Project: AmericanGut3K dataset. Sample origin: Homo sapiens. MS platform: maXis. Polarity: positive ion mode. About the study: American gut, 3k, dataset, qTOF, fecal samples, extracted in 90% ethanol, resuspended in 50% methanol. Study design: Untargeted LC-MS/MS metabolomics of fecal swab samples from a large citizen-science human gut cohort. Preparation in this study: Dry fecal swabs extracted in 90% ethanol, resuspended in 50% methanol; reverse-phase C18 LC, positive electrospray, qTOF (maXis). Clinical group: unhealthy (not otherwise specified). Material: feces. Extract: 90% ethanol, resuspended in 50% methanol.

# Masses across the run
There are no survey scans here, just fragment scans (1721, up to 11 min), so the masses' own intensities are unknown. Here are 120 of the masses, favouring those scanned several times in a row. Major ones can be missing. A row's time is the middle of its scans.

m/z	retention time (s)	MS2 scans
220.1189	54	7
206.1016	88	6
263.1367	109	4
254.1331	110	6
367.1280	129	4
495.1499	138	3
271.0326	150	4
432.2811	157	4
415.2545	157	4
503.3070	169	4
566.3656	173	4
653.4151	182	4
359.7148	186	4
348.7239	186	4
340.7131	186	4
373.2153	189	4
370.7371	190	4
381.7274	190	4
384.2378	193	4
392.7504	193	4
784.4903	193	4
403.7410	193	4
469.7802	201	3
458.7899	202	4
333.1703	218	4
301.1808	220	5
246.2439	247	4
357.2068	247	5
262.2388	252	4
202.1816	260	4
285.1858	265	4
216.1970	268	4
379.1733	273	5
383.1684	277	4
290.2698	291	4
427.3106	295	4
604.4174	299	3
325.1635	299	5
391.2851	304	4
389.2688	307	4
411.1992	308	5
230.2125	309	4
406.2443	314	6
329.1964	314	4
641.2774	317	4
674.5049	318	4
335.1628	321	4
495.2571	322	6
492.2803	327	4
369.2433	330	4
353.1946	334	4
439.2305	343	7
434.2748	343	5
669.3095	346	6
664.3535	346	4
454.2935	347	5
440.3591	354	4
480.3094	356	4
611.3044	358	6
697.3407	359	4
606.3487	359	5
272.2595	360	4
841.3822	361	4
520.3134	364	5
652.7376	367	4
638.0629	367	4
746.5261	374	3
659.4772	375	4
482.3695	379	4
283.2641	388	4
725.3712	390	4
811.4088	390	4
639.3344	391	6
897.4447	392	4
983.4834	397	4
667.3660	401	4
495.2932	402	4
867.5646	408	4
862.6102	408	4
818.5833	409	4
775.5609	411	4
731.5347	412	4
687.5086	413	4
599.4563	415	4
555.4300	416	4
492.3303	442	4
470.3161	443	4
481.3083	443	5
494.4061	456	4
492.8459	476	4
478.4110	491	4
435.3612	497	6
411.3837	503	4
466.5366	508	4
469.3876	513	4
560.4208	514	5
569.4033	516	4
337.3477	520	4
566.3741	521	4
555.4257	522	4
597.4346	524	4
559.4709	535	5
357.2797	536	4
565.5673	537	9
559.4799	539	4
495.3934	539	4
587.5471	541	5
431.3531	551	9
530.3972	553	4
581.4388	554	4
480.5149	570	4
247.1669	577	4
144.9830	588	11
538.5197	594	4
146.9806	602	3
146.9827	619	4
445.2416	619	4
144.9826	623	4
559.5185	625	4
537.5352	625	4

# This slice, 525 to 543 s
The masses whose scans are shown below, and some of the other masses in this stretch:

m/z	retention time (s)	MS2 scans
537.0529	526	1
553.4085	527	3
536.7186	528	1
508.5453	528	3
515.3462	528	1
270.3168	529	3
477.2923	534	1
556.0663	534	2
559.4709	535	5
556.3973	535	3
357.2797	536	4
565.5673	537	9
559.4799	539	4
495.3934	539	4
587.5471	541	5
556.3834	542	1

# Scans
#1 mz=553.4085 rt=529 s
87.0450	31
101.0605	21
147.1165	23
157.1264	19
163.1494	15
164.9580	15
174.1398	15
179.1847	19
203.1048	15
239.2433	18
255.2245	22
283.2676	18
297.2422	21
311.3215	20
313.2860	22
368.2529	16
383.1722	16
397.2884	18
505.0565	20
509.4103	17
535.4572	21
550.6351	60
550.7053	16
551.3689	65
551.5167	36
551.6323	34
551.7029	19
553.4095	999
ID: Ion formula C30H58NaO7+; adduct and structure open. Another ion of the same compound would help confirm this.

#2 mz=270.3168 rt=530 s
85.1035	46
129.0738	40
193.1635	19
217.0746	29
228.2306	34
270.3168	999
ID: Tentative composition C18H40N+.

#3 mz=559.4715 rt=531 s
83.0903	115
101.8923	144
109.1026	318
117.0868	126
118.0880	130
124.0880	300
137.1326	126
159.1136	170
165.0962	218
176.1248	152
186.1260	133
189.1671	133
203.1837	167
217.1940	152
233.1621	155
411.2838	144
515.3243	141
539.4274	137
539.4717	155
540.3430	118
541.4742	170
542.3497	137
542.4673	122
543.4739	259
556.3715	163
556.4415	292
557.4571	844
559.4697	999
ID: Tentative composition C36H63O4+. This scan alone may not settle the call.

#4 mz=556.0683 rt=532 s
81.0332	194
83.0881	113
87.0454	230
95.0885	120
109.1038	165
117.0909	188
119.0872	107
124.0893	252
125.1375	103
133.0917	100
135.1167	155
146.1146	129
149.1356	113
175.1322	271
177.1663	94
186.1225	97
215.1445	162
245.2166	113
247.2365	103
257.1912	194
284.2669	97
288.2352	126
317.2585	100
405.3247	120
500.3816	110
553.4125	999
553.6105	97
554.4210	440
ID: Low-mass fragments fit 135.1167 C10H15+.

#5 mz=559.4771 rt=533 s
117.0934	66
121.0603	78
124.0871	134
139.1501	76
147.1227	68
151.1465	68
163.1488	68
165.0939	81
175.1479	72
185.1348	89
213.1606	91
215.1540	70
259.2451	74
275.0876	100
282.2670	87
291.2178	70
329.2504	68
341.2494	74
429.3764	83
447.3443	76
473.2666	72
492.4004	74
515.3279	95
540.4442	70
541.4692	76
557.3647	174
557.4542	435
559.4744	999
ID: Low-mass fragments fit 163.1488 C12H19+.

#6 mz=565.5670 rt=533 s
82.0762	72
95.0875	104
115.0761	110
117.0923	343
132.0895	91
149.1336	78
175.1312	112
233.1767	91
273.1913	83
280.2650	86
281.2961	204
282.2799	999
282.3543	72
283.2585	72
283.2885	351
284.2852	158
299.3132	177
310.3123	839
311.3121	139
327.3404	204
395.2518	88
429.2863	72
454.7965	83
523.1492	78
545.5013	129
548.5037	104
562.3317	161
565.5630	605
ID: Tentative composition C36H73N2O2+. This scan alone may not settle the call.

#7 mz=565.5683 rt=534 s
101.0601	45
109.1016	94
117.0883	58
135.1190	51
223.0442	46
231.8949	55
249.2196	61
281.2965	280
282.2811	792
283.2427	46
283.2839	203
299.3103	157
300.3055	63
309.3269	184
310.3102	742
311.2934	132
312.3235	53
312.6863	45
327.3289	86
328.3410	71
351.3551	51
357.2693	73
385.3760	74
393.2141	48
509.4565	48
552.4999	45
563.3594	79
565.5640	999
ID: Ion formula C36H73N2O2+; adduct and structure open. This scan alone may not settle the call.

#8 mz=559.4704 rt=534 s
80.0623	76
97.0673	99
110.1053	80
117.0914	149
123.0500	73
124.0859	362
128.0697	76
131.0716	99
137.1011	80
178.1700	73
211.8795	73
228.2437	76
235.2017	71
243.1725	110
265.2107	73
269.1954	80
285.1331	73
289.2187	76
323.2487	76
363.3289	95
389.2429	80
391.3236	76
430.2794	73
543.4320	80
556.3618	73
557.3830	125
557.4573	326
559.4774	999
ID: Low-mass fragments fit 124.0859 C6H10N3+, 117.0914 C6H13O2+.

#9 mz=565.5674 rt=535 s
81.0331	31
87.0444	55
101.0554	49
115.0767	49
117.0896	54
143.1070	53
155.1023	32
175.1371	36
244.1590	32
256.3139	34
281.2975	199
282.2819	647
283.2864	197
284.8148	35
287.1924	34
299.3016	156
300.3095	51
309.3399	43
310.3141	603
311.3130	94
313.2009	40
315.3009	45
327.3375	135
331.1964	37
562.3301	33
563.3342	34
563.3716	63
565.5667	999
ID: Ion formula C36H73N2O2+; adduct and structure open. This scan alone may not settle the call.

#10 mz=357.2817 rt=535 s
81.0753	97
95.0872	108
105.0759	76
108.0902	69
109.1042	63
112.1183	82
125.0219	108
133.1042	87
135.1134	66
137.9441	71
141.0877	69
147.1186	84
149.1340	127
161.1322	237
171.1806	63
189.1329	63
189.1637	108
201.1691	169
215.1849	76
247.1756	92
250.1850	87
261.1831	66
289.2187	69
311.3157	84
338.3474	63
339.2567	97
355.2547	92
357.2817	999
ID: Precursor loses C5H8 to 289.2187.

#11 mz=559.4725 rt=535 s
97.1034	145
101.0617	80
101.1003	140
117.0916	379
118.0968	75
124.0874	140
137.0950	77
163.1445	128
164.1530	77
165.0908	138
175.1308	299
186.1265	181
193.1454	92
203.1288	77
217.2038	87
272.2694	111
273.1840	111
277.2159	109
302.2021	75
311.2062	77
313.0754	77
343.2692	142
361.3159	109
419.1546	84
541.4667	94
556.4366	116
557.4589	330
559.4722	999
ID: Tentative composition C36H63O4+. This scan alone may not settle the call.

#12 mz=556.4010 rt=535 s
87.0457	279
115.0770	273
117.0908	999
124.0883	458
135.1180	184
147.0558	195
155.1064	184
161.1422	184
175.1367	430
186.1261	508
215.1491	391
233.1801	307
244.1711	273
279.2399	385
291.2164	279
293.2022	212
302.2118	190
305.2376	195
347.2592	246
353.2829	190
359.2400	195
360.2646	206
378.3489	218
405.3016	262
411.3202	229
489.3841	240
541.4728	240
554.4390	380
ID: Tentative composition C34H54NO5+. This scan alone may not settle the call.

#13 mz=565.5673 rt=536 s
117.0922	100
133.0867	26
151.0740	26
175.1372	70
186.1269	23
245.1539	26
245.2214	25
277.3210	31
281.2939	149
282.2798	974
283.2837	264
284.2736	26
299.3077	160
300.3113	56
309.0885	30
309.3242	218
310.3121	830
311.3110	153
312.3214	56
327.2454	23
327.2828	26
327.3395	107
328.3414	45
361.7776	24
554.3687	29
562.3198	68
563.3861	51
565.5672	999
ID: Tentative composition C36H73N2O2+. This scan alone may not settle the call.

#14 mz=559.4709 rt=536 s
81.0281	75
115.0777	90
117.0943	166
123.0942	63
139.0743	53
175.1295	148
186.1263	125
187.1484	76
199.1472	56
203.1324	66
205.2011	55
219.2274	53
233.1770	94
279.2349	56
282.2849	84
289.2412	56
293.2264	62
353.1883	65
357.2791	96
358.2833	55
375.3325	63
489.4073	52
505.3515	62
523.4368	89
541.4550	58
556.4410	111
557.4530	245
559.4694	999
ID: Tentative composition C36H63O4+. This scan alone may not settle the call.

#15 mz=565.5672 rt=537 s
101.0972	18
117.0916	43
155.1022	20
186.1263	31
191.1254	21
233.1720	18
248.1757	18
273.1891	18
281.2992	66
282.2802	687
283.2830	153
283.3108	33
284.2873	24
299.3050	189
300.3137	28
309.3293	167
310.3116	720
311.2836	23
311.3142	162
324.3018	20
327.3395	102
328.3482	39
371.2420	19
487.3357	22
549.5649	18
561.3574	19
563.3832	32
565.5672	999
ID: Likely N-[2-(hexadecanoylamino)ethyl]octadecanamide, CCCCCCCCCCCCCCCCCC(=O)NCCNC(=O)CCCCCCCCCCCCCCC or a close isomer (C36H72N2O2, [M+H]+). (p = 0.72).
Fragment ions: 117.0916 C6H13O2+ | 282.2802 C18H36NO+ | 283.3108 C18H39N2+ | 299.3050 C18H39N2O+ | 310.3116 C20H40NO+ | 565.5672 C36H73N2O2+ (precursor)

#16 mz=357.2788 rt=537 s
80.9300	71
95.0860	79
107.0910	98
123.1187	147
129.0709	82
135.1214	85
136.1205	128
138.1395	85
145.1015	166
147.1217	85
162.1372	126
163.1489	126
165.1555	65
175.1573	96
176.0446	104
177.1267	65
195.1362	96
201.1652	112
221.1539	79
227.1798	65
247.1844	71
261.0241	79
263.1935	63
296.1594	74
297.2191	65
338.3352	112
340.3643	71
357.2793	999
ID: Tentative composition C24H37O2+.

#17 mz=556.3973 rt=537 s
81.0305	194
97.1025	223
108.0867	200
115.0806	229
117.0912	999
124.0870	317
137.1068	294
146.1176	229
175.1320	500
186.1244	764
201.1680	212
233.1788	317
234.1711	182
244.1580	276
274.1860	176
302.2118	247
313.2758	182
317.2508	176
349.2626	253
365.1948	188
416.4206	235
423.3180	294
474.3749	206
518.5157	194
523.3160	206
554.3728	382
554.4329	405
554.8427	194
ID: Tentative composition C34H54NO5+. This scan alone may not settle the call.

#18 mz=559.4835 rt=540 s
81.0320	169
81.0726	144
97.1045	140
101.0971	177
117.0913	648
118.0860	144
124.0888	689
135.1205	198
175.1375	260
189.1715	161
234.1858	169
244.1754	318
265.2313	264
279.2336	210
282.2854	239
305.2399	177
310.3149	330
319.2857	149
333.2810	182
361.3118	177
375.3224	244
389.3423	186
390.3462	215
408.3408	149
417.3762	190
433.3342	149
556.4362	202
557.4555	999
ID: Low-mass fragments fit 118.0860 C5H12NO2+, 117.0913 C6H13O2+.

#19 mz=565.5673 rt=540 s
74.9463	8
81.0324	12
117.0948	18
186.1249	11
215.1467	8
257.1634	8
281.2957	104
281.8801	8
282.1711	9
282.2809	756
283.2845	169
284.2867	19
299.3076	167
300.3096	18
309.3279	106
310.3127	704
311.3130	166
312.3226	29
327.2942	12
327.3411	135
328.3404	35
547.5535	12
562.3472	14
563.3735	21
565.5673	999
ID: Ion formula C36H73N2O2+; adduct and structure open. This scan alone may not settle the call.

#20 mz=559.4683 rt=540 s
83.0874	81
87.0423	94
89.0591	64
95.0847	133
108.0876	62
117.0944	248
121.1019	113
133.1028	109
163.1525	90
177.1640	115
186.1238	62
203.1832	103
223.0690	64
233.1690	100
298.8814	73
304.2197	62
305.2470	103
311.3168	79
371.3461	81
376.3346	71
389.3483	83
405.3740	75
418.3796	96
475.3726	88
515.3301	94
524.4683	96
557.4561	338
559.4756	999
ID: Low-mass fragments fit 121.1019 C9H13+, 95.0847 C7H11+, 89.0591 C4H9O2+.

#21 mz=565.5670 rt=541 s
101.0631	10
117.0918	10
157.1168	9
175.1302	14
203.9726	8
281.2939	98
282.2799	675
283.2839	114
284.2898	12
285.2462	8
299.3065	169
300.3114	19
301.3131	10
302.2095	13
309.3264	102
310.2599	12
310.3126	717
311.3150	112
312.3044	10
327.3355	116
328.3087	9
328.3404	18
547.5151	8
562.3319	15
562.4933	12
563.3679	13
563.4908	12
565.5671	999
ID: Ion formula C36H73N2O2+; adduct and structure open. (p = 1.00). Class: Fatty Acyls.
Fragment ions: 281.2939 C18H37N2+ | 282.2799 C18H36NO+ | 299.3065 C18H39N2O+ | 309.3264 C20H41N2+ | 327.3355 C20H43N2O+ | 565.5671 C36H73N2O2+ (precursor)

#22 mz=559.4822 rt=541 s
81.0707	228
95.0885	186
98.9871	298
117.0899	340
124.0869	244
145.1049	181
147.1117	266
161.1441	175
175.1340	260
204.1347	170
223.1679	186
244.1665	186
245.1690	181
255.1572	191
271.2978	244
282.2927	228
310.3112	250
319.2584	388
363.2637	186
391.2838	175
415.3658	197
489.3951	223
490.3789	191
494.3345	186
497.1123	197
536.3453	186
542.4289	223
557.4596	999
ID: Low-mass fragments fit 147.1117 C6H15N2O2+, 81.0707 C6H9+.

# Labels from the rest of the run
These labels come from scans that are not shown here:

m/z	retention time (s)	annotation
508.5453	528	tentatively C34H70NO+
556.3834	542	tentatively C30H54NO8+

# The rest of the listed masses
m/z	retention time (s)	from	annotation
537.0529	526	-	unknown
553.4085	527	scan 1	probably C30H58NaO7+
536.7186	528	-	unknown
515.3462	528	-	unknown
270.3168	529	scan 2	tentatively C18H40N+
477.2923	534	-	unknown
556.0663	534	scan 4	unknown
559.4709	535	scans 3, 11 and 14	tentatively C36H63O4+
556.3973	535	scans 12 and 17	tentatively C34H54NO5+
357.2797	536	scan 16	tentatively C24H37O2+
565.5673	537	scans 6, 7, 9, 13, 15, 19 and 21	likely N-[2-(hexadecanoylamino)ethyl]octadecanamide or an isomer, C36H72N2O2 [M+H]+, usually a lab contaminant
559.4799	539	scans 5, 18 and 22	unknown
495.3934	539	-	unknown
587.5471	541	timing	probably [M+Na]+ of the molecule that gives 565.5673 (likely N-[2-(hexadecanoylamino)ethyl]octadecanamide or an isomer), usually a lab contaminant

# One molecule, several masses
- At 537 s, 2 masses probably come from one molecule, likely N-[2-(hexadecanoylamino)ethyl]octadecanamide or an isomer (C36H72N2O2), usually a lab contaminant: 565.5673 [M+H]+ and 587.5471 [M+Na]+.